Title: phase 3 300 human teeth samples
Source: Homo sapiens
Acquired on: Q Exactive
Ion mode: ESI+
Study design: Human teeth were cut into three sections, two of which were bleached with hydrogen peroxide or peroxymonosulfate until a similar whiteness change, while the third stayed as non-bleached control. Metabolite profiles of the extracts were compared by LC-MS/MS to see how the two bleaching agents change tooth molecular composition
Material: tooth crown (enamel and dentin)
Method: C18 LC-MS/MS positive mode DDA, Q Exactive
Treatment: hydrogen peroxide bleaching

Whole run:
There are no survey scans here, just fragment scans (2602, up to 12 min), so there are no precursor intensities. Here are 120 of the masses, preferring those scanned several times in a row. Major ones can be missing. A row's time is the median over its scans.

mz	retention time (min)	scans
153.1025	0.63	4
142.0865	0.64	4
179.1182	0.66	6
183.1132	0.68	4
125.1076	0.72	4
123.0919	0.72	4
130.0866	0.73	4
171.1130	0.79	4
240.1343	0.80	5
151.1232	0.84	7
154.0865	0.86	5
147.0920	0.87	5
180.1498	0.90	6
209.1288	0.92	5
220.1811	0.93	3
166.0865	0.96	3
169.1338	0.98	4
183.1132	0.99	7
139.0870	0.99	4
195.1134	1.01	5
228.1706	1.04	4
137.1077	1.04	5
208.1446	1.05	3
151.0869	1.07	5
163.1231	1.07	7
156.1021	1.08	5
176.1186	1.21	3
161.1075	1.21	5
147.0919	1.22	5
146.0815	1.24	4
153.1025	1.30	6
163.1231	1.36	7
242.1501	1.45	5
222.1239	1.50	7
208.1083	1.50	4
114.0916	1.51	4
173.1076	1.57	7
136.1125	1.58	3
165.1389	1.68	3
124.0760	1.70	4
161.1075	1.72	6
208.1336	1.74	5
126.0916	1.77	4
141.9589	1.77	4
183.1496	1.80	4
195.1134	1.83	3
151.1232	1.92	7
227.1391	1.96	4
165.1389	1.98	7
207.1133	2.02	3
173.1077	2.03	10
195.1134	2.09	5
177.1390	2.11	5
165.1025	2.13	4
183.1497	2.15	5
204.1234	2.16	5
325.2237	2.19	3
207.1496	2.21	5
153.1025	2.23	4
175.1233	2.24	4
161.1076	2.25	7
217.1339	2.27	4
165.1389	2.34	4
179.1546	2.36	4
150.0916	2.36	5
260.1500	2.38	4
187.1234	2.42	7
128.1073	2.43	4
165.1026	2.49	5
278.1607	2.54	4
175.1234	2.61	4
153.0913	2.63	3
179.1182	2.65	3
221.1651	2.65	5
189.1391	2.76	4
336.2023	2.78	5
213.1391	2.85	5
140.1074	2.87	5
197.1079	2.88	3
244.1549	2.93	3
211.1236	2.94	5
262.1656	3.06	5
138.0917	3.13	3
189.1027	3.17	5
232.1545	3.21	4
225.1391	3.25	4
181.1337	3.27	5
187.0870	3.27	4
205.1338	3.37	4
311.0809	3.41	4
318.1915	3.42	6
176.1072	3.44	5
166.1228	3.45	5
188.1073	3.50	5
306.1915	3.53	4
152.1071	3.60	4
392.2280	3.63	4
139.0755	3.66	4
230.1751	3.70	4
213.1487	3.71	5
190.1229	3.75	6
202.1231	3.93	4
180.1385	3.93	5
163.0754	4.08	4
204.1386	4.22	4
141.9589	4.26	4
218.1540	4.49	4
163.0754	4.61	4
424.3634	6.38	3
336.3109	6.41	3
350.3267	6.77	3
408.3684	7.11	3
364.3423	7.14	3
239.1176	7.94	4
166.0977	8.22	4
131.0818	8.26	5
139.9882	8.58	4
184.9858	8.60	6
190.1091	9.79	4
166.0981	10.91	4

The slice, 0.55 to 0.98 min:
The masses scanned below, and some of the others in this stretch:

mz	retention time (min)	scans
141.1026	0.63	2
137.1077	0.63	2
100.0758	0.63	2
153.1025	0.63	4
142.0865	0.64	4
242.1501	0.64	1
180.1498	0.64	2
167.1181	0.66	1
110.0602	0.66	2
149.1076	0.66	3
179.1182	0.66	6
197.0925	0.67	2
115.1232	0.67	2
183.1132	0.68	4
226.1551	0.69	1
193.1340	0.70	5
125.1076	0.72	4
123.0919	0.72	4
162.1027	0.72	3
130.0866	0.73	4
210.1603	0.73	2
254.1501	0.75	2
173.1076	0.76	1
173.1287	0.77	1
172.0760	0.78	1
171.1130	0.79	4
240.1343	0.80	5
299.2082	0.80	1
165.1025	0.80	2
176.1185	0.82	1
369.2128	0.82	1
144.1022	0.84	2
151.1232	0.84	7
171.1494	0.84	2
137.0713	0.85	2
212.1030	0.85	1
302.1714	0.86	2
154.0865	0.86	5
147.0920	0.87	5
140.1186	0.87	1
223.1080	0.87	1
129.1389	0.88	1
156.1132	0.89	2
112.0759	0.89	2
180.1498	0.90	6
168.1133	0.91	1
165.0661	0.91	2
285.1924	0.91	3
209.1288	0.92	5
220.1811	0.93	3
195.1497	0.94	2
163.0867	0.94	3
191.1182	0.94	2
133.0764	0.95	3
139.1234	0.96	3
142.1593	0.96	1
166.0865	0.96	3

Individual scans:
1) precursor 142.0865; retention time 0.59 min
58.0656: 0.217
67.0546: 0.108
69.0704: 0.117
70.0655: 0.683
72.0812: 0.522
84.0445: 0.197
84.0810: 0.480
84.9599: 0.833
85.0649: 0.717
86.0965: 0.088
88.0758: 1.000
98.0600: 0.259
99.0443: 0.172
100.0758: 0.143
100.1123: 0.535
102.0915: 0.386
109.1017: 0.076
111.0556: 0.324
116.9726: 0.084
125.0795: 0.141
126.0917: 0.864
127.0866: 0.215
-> The ion is C7H12NO2+.
Peaks:
- 100.0758 C5H10NO+ (loss of C2H2O)
- 99.0443 C5H7O2+ (loss of C2H5N)
- 98.0600 C5H8NO+ (loss of C2H4O)
- 88.0758 C4H10NO+ (loss of C3H2O)
- 86.0965 C5H12N+ (loss of C2O2)
- 85.0649 C5H9O+ (loss of C2H3NO)
- 84.0810 C5H10N+ (loss of C2H2O2)
- 84.0445 C4H6NO+ (loss of C3H6O)
- 72.0812 C4H10N+ (loss of C3H2O2)
- 70.0655 C4H8N+ (loss of C3H4O2)
- 69.0704 C5H9+ (loss of C2H3NO2)
- 67.0546 C5H7+ (loss of C2H5NO2)
- 58.0656 C3H8N+ (loss of C4H4O2)

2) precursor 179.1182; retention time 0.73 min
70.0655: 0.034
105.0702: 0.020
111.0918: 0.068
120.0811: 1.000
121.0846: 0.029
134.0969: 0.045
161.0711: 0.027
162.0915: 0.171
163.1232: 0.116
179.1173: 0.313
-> The ion is C10H15N2O+.
Peaks:
- 179.1173 C10H15N2O+ precursor
- 162.0915 C10H12NO+ (loss of NH3)
- 134.0969 C9H12N+ (loss of CH3NO)
- 120.0811 C8H10N+ (loss of C2H5NO)
- 111.0918 C6H11N2+ (loss of C4H4O)

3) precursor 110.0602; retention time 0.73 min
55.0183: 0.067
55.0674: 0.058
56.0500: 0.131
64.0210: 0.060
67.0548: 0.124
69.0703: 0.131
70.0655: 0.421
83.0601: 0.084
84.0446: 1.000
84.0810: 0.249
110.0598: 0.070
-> The ion is C6H8NO+.
Peaks:
- 110.0598 C6H8NO+ precursor
- 84.0446 C4H6NO+ (loss of C2H2)
- 67.0548 C5H7+ (loss of HNCO)
- 56.0500 C3H6N+ (loss of C3H2O)
- 55.0183 C3H3O+ (loss of C3H5N)

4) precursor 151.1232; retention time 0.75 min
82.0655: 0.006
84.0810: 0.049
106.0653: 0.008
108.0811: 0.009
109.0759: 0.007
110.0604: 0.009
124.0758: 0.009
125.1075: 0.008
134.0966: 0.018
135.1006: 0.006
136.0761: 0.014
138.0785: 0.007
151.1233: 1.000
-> The ion is C9H15N2+.
Peaks:
- 151.1233 C9H15N2+ precursor
- 134.0966 C9H12N+ (loss of NH3)
- 125.1075 C7H13N2+ (loss of C2H2)
- 109.0759 C6H9N2+ (loss of C3H6)
- 108.0811 C7H10N+ (loss of C2H5N)
- 106.0653 C7H8N+ (loss of C2H7N)
- 84.0810 C5H10N+ (loss of C4H5N)
- 82.0655 C5H8N+ (loss of C4H7N)

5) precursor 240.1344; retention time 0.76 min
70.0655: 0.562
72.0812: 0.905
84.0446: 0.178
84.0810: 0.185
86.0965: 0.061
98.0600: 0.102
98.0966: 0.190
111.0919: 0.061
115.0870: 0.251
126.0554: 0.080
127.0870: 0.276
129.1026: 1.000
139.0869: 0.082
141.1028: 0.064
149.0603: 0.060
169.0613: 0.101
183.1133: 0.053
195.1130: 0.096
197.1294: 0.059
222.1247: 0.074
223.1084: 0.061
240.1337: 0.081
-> Likely formula C11H17N3O3 ([M+H]+, ion C11H18N3O3+).
Candidates for C11H17N3O3 [M+H]+, with the chance of each:
- O=C1CCC(C(=O)NCC(=O)N2CCCC2)N1 (0.21)
- something else (0.79)
Peaks:
- 240.1337 C11H18N3O3+ precursor
- 223.1084 C11H15N2O3+ (loss of NH3)
- 222.1247 C11H16N3O2+ (loss of H2O)
- 197.1294 C10H17N2O2+ (loss of HNCO)
- 195.1130 C10H15N2O2+ (loss of CH3NO)
- 183.1133 C9H15N2O2+ (loss of C2H3NO)
- 169.0613 C7H9N2O3+ (loss of C4H9N)
- 149.0603 C9H9O2+ (loss of C2H9N3O)
- 141.1028 C7H13N2O+ (loss of C4H5NO2)
- 139.0869 C7H11N2O+
- 129.1026 C6H13N2O+
- 127.0870 C6H11N2O+
- 126.0554 C6H8NO2+
- 115.0870 C5H11N2O+
- 111.0919 C6H11N2+
- 98.0966 C6H12N+
- 98.0600 C5H8NO+
- 86.0965 C5H12N+
- 84.0810 C5H10N+
- 84.0446 C4H6NO+
- 72.0812 C4H10N+
- 70.0655 C4H8N+

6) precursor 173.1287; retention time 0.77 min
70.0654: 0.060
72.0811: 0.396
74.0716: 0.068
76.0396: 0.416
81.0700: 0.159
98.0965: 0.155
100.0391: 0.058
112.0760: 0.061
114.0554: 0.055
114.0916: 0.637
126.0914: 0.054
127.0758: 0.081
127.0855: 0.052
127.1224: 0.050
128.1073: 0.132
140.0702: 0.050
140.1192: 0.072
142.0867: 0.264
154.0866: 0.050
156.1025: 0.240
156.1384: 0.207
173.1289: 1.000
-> The ion is C8H17N2O2+.
Peaks:
- 173.1289 C8H17N2O2+ precursor
- 156.1025 C8H14NO2+ (loss of NH3)
- 142.0867 C7H12NO2+ (loss of CH5N)
- 128.1073 C7H14NO+ (loss of CH3NO)
- 127.1224 C7H15N2+ (loss of CH2O2)
- 127.0758 C7H11O2+ (loss of CH6N2)
- 126.0914 C7H12NO+ (loss of CH5NO)
- 114.0916 C6H12NO+ (loss of C2H5NO)
- 114.0554 C5H8NO2+ (loss of C3H9N)
- 112.0760 C6H10NO+ (loss of C2H7NO)
- 100.0391 C4H6NO2+ (loss of C4H11N)
- 98.0965 C6H12N+ (loss of C2H5NO2)
- 81.0700 C6H9+ (loss of C2H8N2O2)
- 76.0396 C2H6NO2+ (loss of C6H11N)
- 72.0811 C4H10N+
- 70.0654 C4H8N+

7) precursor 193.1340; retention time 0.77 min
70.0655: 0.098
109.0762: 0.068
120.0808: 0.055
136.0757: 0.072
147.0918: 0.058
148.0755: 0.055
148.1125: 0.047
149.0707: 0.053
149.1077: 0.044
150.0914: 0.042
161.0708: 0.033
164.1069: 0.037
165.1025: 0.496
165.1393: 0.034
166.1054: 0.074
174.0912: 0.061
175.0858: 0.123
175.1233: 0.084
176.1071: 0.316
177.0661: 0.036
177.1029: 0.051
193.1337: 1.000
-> The ion is C11H17N2O+.
Peaks:
- 193.1337 C11H17N2O+ precursor
- 177.1029 C10H13N2O+ (loss of CH4)
- 176.1071 C11H14NO+ (loss of NH3)
- 175.1233 C11H15N2+ (loss of H2O)
- 165.1393 C10H17N2+ (loss of CO)
- 165.1025 C9H13N2O+ (loss of C2H4)
- 164.1069 C10H14NO+ (loss of CH3N)
- 150.0914 C9H12NO+ (loss of C2H5N)
- 149.1077 C9H13N2+ (loss of C2H4O)
- 149.0707 C8H9N2O+ (loss of C3H8)
- 148.1125 C10H14N+ (loss of CH3NO)
- 148.0755 C9H10NO+ (loss of C2H7N)
- 147.0918 C9H11N2+ (loss of C2H6O)
- 136.0757 C8H10NO+ (loss of C3H7N)
- 120.0808 C8H10N+ (loss of C3H7NO)
- 109.0762 C6H9N2+ (loss of C5H8O)
- 70.0655 C4H8N+

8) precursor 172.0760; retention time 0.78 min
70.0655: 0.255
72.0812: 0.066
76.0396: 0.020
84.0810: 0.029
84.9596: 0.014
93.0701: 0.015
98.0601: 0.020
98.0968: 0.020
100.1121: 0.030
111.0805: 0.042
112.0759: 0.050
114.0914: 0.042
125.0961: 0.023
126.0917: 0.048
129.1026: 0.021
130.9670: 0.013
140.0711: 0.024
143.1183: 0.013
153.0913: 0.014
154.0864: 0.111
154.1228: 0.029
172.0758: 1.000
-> Tentative composition C11H10NO+. Another ion of the same compound would help confirm this.

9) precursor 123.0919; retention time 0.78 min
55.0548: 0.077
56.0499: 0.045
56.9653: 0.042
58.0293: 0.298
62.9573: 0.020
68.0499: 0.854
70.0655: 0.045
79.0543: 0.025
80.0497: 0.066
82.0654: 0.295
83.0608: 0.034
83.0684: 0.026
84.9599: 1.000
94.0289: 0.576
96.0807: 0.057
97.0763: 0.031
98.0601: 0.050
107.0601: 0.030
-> The ion is C7H11N2+. Some main peaks are unassigned, so the spectrum may be mixed.

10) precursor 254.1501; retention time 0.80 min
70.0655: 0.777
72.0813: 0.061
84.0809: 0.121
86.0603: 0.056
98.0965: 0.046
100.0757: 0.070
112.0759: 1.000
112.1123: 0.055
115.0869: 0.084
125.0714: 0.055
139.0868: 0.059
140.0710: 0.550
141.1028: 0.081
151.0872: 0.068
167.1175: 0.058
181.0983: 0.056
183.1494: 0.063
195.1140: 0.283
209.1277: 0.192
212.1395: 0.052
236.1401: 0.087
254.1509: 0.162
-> The ion is C12H20N3O3+. Likely class: Carboxylic acids and derivatives.
Peaks:
- 254.1509 C12H20N3O3+ precursor
- 236.1401 C12H18N3O2+ (loss of H2O)
- 212.1395 C10H18N3O2+ (loss of C2H2O)
- 195.1140 C10H15N2O2+ (loss of C2H5NO)
- 183.1494 C10H19N2O+ (loss of C2HNO2)
- 181.0983 C9H13N2O2+ (loss of C3H7NO)
- 167.1175 C9H15N2O+ (loss of C3H5NO2)
- 151.0872 C8H11N2O+
- 141.1028 C7H13N2O+
- 140.0710 C7H10NO2+
- 139.0868 C7H11N2O+
- 125.0714 C6H9N2O+
- 115.0869 C5H11N2O+
- 112.1123 C7H14N+
- 112.0759 C6H10NO+
- 100.0757 C5H10NO+
- 98.0965 C6H12N+
- 86.0603 C4H8NO+
- 84.0809 C5H10N+
- 72.0813 C4H10N+
- 70.0655 C4H8N+

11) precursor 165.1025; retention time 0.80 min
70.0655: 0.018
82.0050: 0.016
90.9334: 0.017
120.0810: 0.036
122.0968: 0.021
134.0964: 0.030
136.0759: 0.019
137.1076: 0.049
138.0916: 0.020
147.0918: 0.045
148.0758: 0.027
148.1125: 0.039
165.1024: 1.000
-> The ion is C9H13N2O+.
Peaks:
- 165.1024 C9H13N2O+ precursor
- 148.0758 C9H10NO+ (loss of NH3)
- 147.0918 C9H11N2+ (loss of H2O)
- 138.0916 C8H12NO+ (loss of HCN)
- 137.1076 C8H13N2+ (loss of CO)
- 136.0759 C8H10NO+ (loss of CH3N)
- 122.0968 C8H12N+ (loss of HNCO)
- 120.0810 C8H10N+ (loss of CH3NO)
- 70.0655 C4H8N+ (loss of C5H5NO)

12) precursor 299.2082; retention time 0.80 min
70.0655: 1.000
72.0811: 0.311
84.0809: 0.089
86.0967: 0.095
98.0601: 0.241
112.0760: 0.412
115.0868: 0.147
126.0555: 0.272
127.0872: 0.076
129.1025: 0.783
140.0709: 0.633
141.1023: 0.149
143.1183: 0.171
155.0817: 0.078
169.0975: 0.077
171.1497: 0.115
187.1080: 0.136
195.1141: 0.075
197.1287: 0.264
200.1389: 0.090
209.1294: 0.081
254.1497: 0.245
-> Neutral losses: C2H7N to 254.1497. Ranked ion formulas (unconfirmed): C14H27N4O3+ 0.58. The first would be C14H26N4O3 as [M+H]+. Assuming C14H27N4O3+: peaks explained: 254.1497 C12H20N3O3+, 209.1294 C11H17N2O2+, 200.1389 C9H18N3O2+, 197.1287 C10H17N2O2+, 195.1141 C10H15N2O2+, 187.1080 C8H15N2O3+, 171.1497 C9H19N2O+, 169.0975 C8H13N2O2+, 155.0817 C7H11N2O2+, 143.1183 C7H15N2O+, 141.1023 C7H13N2O+, 140.0709 C7H10NO2+, 129.1025 C6H13N2O+, 127.0872 C6H11N2O+, 126.0555 C6H8NO2+, 115.0868 C5H11N2O+, 112.0760 C6H10NO+, 98.0601 C5H8NO+, 86.0967 C5H12N+, 84.0809 C5H10N+, 72.0811 C4H10N+, 70.0655 C4H8N+. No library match.

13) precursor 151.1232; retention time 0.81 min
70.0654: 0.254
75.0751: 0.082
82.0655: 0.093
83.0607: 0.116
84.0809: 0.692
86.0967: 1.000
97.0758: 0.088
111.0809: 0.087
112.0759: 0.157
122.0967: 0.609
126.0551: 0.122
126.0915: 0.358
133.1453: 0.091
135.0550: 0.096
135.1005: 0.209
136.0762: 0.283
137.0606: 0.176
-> The ion is C9H15N2+.
Peaks:
- 122.0967 C8H12N+ (loss of CH3N)
- 97.0758 C5H9N2+ (loss of C4H6)
- 86.0967 C5H12N+ (loss of C4H3N)
- 84.0809 C5H10N+ (loss of C4H5N)
- 83.0607 C4H7N2+ (loss of C5H8)
- 82.0655 C5H8N+ (loss of C4H7N)
- 70.0654 C4H8N+ (loss of C5H7N)

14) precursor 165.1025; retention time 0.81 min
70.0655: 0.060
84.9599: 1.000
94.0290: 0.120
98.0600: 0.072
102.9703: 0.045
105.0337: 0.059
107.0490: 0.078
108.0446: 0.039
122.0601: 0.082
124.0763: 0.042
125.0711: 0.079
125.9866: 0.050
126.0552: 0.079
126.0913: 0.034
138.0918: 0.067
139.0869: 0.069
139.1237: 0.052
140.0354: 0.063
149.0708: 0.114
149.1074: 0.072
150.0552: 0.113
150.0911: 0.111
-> Tentative composition C9H13N2O+. Some main peaks are unassigned, so the spectrum may be mixed.

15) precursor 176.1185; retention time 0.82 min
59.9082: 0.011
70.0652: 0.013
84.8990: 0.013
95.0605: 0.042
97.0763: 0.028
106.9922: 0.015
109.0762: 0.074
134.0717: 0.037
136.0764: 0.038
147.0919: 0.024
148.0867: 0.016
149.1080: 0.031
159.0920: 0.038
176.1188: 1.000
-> The ion is C10H14N3+.
Peaks:
- 176.1188 C10H14N3+ precursor
- 159.0920 C10H11N2+ (loss of NH3)
- 149.1080 C9H13N2+ (loss of HCN)
- 148.0867 C8H10N3+ (loss of C2H4)
- 147.0919 C9H11N2+ (loss of CH3N)
- 134.0717 C7H8N3+ (loss of C3H6)
- 109.0762 C6H9N2+ (loss of C4H5N)
- 97.0763 C5H9N2+ (loss of C5H5N)
- 95.0605 C5H7N2+ (loss of C5H7N)
- 70.0652 C4H8N+

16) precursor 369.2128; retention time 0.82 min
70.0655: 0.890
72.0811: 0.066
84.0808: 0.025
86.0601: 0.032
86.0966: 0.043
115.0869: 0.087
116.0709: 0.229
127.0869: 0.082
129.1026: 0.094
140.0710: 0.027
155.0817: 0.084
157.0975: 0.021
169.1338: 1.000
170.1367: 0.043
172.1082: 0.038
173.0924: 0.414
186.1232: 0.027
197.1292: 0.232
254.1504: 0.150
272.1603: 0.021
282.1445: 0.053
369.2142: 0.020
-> [M+H]+ of C17H28N4O5; probably Pro-Val-Gly-Pro, CC(C)C(NC(=O)C1CCCN1)C(=O)NCC(=O)N1CCCC1C(=O)O or a near isomer. Likely class: Polypeptides.
Peaks:
- 369.2142 C17H29N4O5+ precursor
- 282.1445 C13H20N3O4+ (loss of C4H9NO)
- 254.1504 C12H20N3O3+
- 197.1292 C10H17N2O2+
- 173.0924 C7H13N2O3+
- 169.1338 C9H17N2O+
- 155.0817 C7H11N2O2+
- 129.1026 C6H13N2O+
- 127.0869 C6H11N2O+
- 116.0709 C5H10NO2+
- 115.0869 C5H11N2O+
- 86.0966 C5H12N+
- 72.0811 C4H10N+
- 70.0655 C4H8N+

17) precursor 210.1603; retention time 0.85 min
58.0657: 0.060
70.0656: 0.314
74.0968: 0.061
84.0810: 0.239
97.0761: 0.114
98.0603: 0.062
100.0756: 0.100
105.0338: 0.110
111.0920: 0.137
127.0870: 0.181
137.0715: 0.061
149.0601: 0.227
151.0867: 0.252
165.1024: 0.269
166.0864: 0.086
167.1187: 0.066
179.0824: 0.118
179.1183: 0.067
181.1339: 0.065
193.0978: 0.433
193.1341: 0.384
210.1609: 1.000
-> Tentative composition C11H20N3O+. A better scan would help confirm this.
Peaks:
- 210.1609 C11H20N3O+ precursor
- 193.1341 C11H17N2O+ (loss of NH3)
- 181.1339 C10H17N2O+ (loss of CH3N)
- 179.1183 C10H15N2O+ (loss of CH5N)
- 167.1187 C9H15N2O+ (loss of C2H5N)
- 165.1024 C9H13N2O+ (loss of C2H7N)
- 151.0867 C8H11N2O+ (loss of C3H9N)
- 137.0715 C7H9N2O+ (loss of C4H11N)
- 127.0870 C6H11N2O+ (loss of C5H9N)
- 111.0920 C6H11N2+ (loss of C5H9NO)
- 105.0338 C7H5O+
- 100.0756 C5H10NO+
- 98.0603 C5H8NO+
- 97.0761 C5H9N2+
- 84.0810 C5H10N+
- 74.0968 C4H12N+
- 70.0656 C4H8N+
- 58.0657 C3H8N+

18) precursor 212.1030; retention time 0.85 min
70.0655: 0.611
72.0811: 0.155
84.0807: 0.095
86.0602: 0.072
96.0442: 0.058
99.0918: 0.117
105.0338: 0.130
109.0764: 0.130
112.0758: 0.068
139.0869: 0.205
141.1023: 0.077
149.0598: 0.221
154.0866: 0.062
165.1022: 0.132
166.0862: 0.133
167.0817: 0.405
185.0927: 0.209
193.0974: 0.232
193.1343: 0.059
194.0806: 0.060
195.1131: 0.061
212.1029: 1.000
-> Likely formula C9H13N3O3 ([M+H]+, ion C9H14N3O3+).
Peaks:
- 212.1029 C9H14N3O3+ precursor
- 185.0927 C8H13N2O3+ (loss of HCN)
- 167.0817 C8H11N2O2+ (loss of CH3NO)
- 154.0866 C8H12NO2+ (loss of CH2N2O)
- 141.1023 C7H13N2O+ (loss of C2HNO2)
- 139.0869 C7H11N2O+ (loss of C2H3NO2)
- 112.0758 C6H10NO+
- 109.0764 C6H9N2+
- 105.0338 C7H5O+
- 99.0918 C5H11N2+
- 96.0442 C5H6NO+
- 86.0602 C4H8NO+
- 84.0807 C5H10N+
- 72.0811 C4H10N+
- 70.0655 C4H8N+

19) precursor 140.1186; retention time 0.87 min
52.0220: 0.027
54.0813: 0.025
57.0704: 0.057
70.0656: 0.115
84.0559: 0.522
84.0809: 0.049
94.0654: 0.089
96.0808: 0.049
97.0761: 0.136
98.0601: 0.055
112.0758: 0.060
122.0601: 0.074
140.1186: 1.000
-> Likely formula C7H13N3 ([M+H]+, ion C7H14N3+).
Peaks:
- 140.1186 C7H14N3+ precursor
- 97.0761 C5H9N2+ (loss of C2H5N)
- 96.0808 C6H10N+ (loss of CH4N2)
- 94.0654 C6H8N+ (loss of CH6N2)
- 84.0809 C5H10N+ (loss of C2H4N2)
- 84.0559 C3H6N3+ (loss of C4H8)
- 70.0656 C4H8N+ (loss of C3H6N2)
- 57.0704 C4H9+ (loss of C3H5N3)

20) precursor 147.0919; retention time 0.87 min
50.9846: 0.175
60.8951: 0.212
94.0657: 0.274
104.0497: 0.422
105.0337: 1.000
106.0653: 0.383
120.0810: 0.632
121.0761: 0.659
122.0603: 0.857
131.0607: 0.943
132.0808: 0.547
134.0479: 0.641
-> Tentative composition C9H11N2+.

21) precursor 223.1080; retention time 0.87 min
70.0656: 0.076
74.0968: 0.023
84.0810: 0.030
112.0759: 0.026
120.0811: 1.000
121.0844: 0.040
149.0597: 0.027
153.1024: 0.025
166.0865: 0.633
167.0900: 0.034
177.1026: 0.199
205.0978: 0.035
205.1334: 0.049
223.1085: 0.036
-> Elutes with scan 5, and the two masses fit one molecule, C11H17N3O3, as [M+H]+ there and [M+H-NH3]+ here. Going by this scan only: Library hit: Glycyl-L-phenylalanine; C11H14N2O3; [M+H]+; NCC(=O)NC(Cc1ccccc1)C(=O)O. Isomers are not excluded. (Carboxylic acids and derivatives).
Peaks:
- 223.1085 C11H15N2O3+ precursor
- 205.0978 C11H13N2O2+ (loss of H2O)
- 177.1026 C10H13N2O+ (loss of CH2O2)
- 166.0865 C9H12NO2+ from *NC(Cc1ccccc1)C(=O)O
- 149.0597 C9H9O2+ from *C(Cc1ccccc1)C(=O)O
- 120.0811 C8H10N+ phenylalanine immonium

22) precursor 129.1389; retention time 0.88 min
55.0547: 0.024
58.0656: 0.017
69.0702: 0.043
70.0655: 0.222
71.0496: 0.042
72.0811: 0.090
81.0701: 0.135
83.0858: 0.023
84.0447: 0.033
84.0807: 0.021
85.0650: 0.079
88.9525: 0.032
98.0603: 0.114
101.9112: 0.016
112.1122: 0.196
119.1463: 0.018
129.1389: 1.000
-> Likely formula C7H16N2 ([M+H]+, ion C7H17N2+).
Peaks:
- 129.1389 C7H17N2+ precursor
- 112.1122 C7H14N+ (loss of NH3)
- 84.0807 C5H10N+ (loss of C2H7N)
- 83.0858 C6H11+ (loss of CH6N2)
- 72.0811 C4H10N+ (loss of C3H7N)
- 70.0655 C4H8N+ (loss of C3H9N)
- 69.0702 C5H9+ (loss of C2H8N2)
- 58.0656 C3H8N+ (loss of C4H9N)
- 55.0547 C4H7+ (loss of C3H10N2)

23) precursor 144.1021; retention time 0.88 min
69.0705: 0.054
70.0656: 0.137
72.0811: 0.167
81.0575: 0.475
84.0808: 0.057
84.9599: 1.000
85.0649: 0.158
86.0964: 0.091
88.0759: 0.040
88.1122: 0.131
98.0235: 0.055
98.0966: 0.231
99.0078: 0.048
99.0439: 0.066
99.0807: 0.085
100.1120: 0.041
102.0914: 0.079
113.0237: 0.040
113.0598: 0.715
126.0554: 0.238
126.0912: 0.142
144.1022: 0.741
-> The ion is C7H14NO2+.
Peaks:
- 144.1022 C7H14NO2+ precursor
- 126.0912 C7H12NO+ (loss of H2O)
- 113.0598 C6H9O2+ (loss of CH5N)
- 102.0914 C5H12NO+ (loss of C2H2O)
- 100.1120 C6H14N+ (loss of CO2)
- 99.0807 C6H11O+ (loss of CH3NO)
- 99.0439 C5H7O2+ (loss of C2H7N)
- 98.0966 C6H12N+ (loss of CH2O2)
- 88.1122 C5H14N+ (loss of C2O2)
- 86.0964 C5H12N+ (loss of C2H2O2)
- 85.0649 C5H9O+ (loss of C2H5NO)
- 84.0808 C5H10N+ (loss of C2H4O2)
- 72.0811 C4H10N+ (loss of C3H4O2)
- 70.0656 C4H8N+ (loss of C3H6O2)
- 69.0705 C5H9+ (loss of C2H5NO2)

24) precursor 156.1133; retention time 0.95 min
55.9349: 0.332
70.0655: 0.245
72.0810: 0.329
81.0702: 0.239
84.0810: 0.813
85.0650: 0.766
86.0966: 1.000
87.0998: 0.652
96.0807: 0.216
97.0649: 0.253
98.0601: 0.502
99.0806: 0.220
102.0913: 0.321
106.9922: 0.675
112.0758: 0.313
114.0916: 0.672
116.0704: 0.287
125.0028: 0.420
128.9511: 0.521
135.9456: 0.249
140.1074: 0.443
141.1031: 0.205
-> Likely formula C7H13N3O ([M+H]+, ion C7H14N3O+). A better scan would help confirm this.
Peaks:
- 114.0916 C6H12NO+ (loss of CH2N2)
- 112.0758 C6H10NO+ (loss of CH4N2)
- 102.0913 C5H12NO+ (loss of C2H2N2)
- 99.0806 C6H11O+ (loss of CH3N3)
- 98.0601 C5H8NO+ (loss of C2H6N2)
- 97.0649 C6H9O+ (loss of CH5N3)
- 96.0807 C6H10N+ (loss of CH4N2O)
- 86.0966 C5H12N+ (loss of C2H2N2O)
- 85.0650 C5H9O+ (loss of C2H5N3)
- 84.0810 C5H10N+ (loss of C2H4N2O)
- 81.0702 C6H9+ (loss of CH5N3O)
- 72.0810 C4H10N+ (loss of C3H4N2O)
- 70.0655 C4H8N+ (loss of C3H6N2O)

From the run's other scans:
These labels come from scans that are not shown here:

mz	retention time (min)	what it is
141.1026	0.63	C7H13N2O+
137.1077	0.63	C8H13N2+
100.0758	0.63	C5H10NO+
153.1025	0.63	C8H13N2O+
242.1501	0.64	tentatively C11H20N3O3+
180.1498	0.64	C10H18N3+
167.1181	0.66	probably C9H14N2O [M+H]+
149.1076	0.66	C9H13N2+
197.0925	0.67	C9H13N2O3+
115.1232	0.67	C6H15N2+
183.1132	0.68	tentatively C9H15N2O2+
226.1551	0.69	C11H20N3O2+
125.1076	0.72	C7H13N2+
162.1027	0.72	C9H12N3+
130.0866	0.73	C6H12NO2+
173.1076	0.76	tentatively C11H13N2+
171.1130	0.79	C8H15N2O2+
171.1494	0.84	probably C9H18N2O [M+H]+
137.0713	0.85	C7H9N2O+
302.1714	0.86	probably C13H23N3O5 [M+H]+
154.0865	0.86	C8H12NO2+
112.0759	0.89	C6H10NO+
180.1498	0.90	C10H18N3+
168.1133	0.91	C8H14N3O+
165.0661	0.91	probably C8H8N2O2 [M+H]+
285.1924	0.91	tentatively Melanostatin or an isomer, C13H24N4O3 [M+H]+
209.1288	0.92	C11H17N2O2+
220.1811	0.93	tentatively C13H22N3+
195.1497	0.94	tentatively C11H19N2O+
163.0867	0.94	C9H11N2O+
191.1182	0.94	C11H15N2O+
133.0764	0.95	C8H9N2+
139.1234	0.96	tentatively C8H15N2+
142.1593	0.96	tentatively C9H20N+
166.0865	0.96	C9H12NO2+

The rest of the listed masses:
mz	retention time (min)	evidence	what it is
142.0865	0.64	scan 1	C7H12NO2+
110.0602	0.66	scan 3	C6H8NO+
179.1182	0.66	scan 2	C10H15N2O+
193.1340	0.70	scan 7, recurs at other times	C11H17N2O+ (perhaps background, or a peak's tail)
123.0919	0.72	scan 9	probably C7H11N2+ (the spectrum may be mixed)
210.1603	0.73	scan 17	tentatively C11H20N3O+
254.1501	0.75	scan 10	C12H20N3O3+
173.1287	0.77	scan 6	C8H17N2O2+
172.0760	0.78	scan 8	tentatively C11H10NO+
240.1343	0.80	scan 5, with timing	probably [M+NH4]+ of the molecule that gives 223.1080 (putatively Glycyl-L-phenylalanine)
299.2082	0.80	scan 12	not assigned
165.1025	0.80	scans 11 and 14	C9H13N2O+
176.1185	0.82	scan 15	C10H14N3+
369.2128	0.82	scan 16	likely Pro-Val-Gly-Pro or an isomer, C17H28N4O5 [M+H]+
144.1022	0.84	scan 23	C7H14NO2+
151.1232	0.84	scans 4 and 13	C9H15N2+
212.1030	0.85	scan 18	probably C9H13N3O3 [M+H]+
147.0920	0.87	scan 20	tentatively C9H11N2+
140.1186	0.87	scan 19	probably C7H13N3 [M+H]+
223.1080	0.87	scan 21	putatively Glycyl-L-phenylalanine, C11H14N2O3 [M+H]+
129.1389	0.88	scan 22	probably C7H16N2 [M+H]+
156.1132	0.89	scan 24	probably C7H13N3O [M+H]+

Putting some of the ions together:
- At 0.87 min, 2 masses probably come from one molecule, putatively Glycyl-L-phenylalanine (C11H14N2O3): 223.1080 [M+H]+ and 240.1343 [M+NH4]+.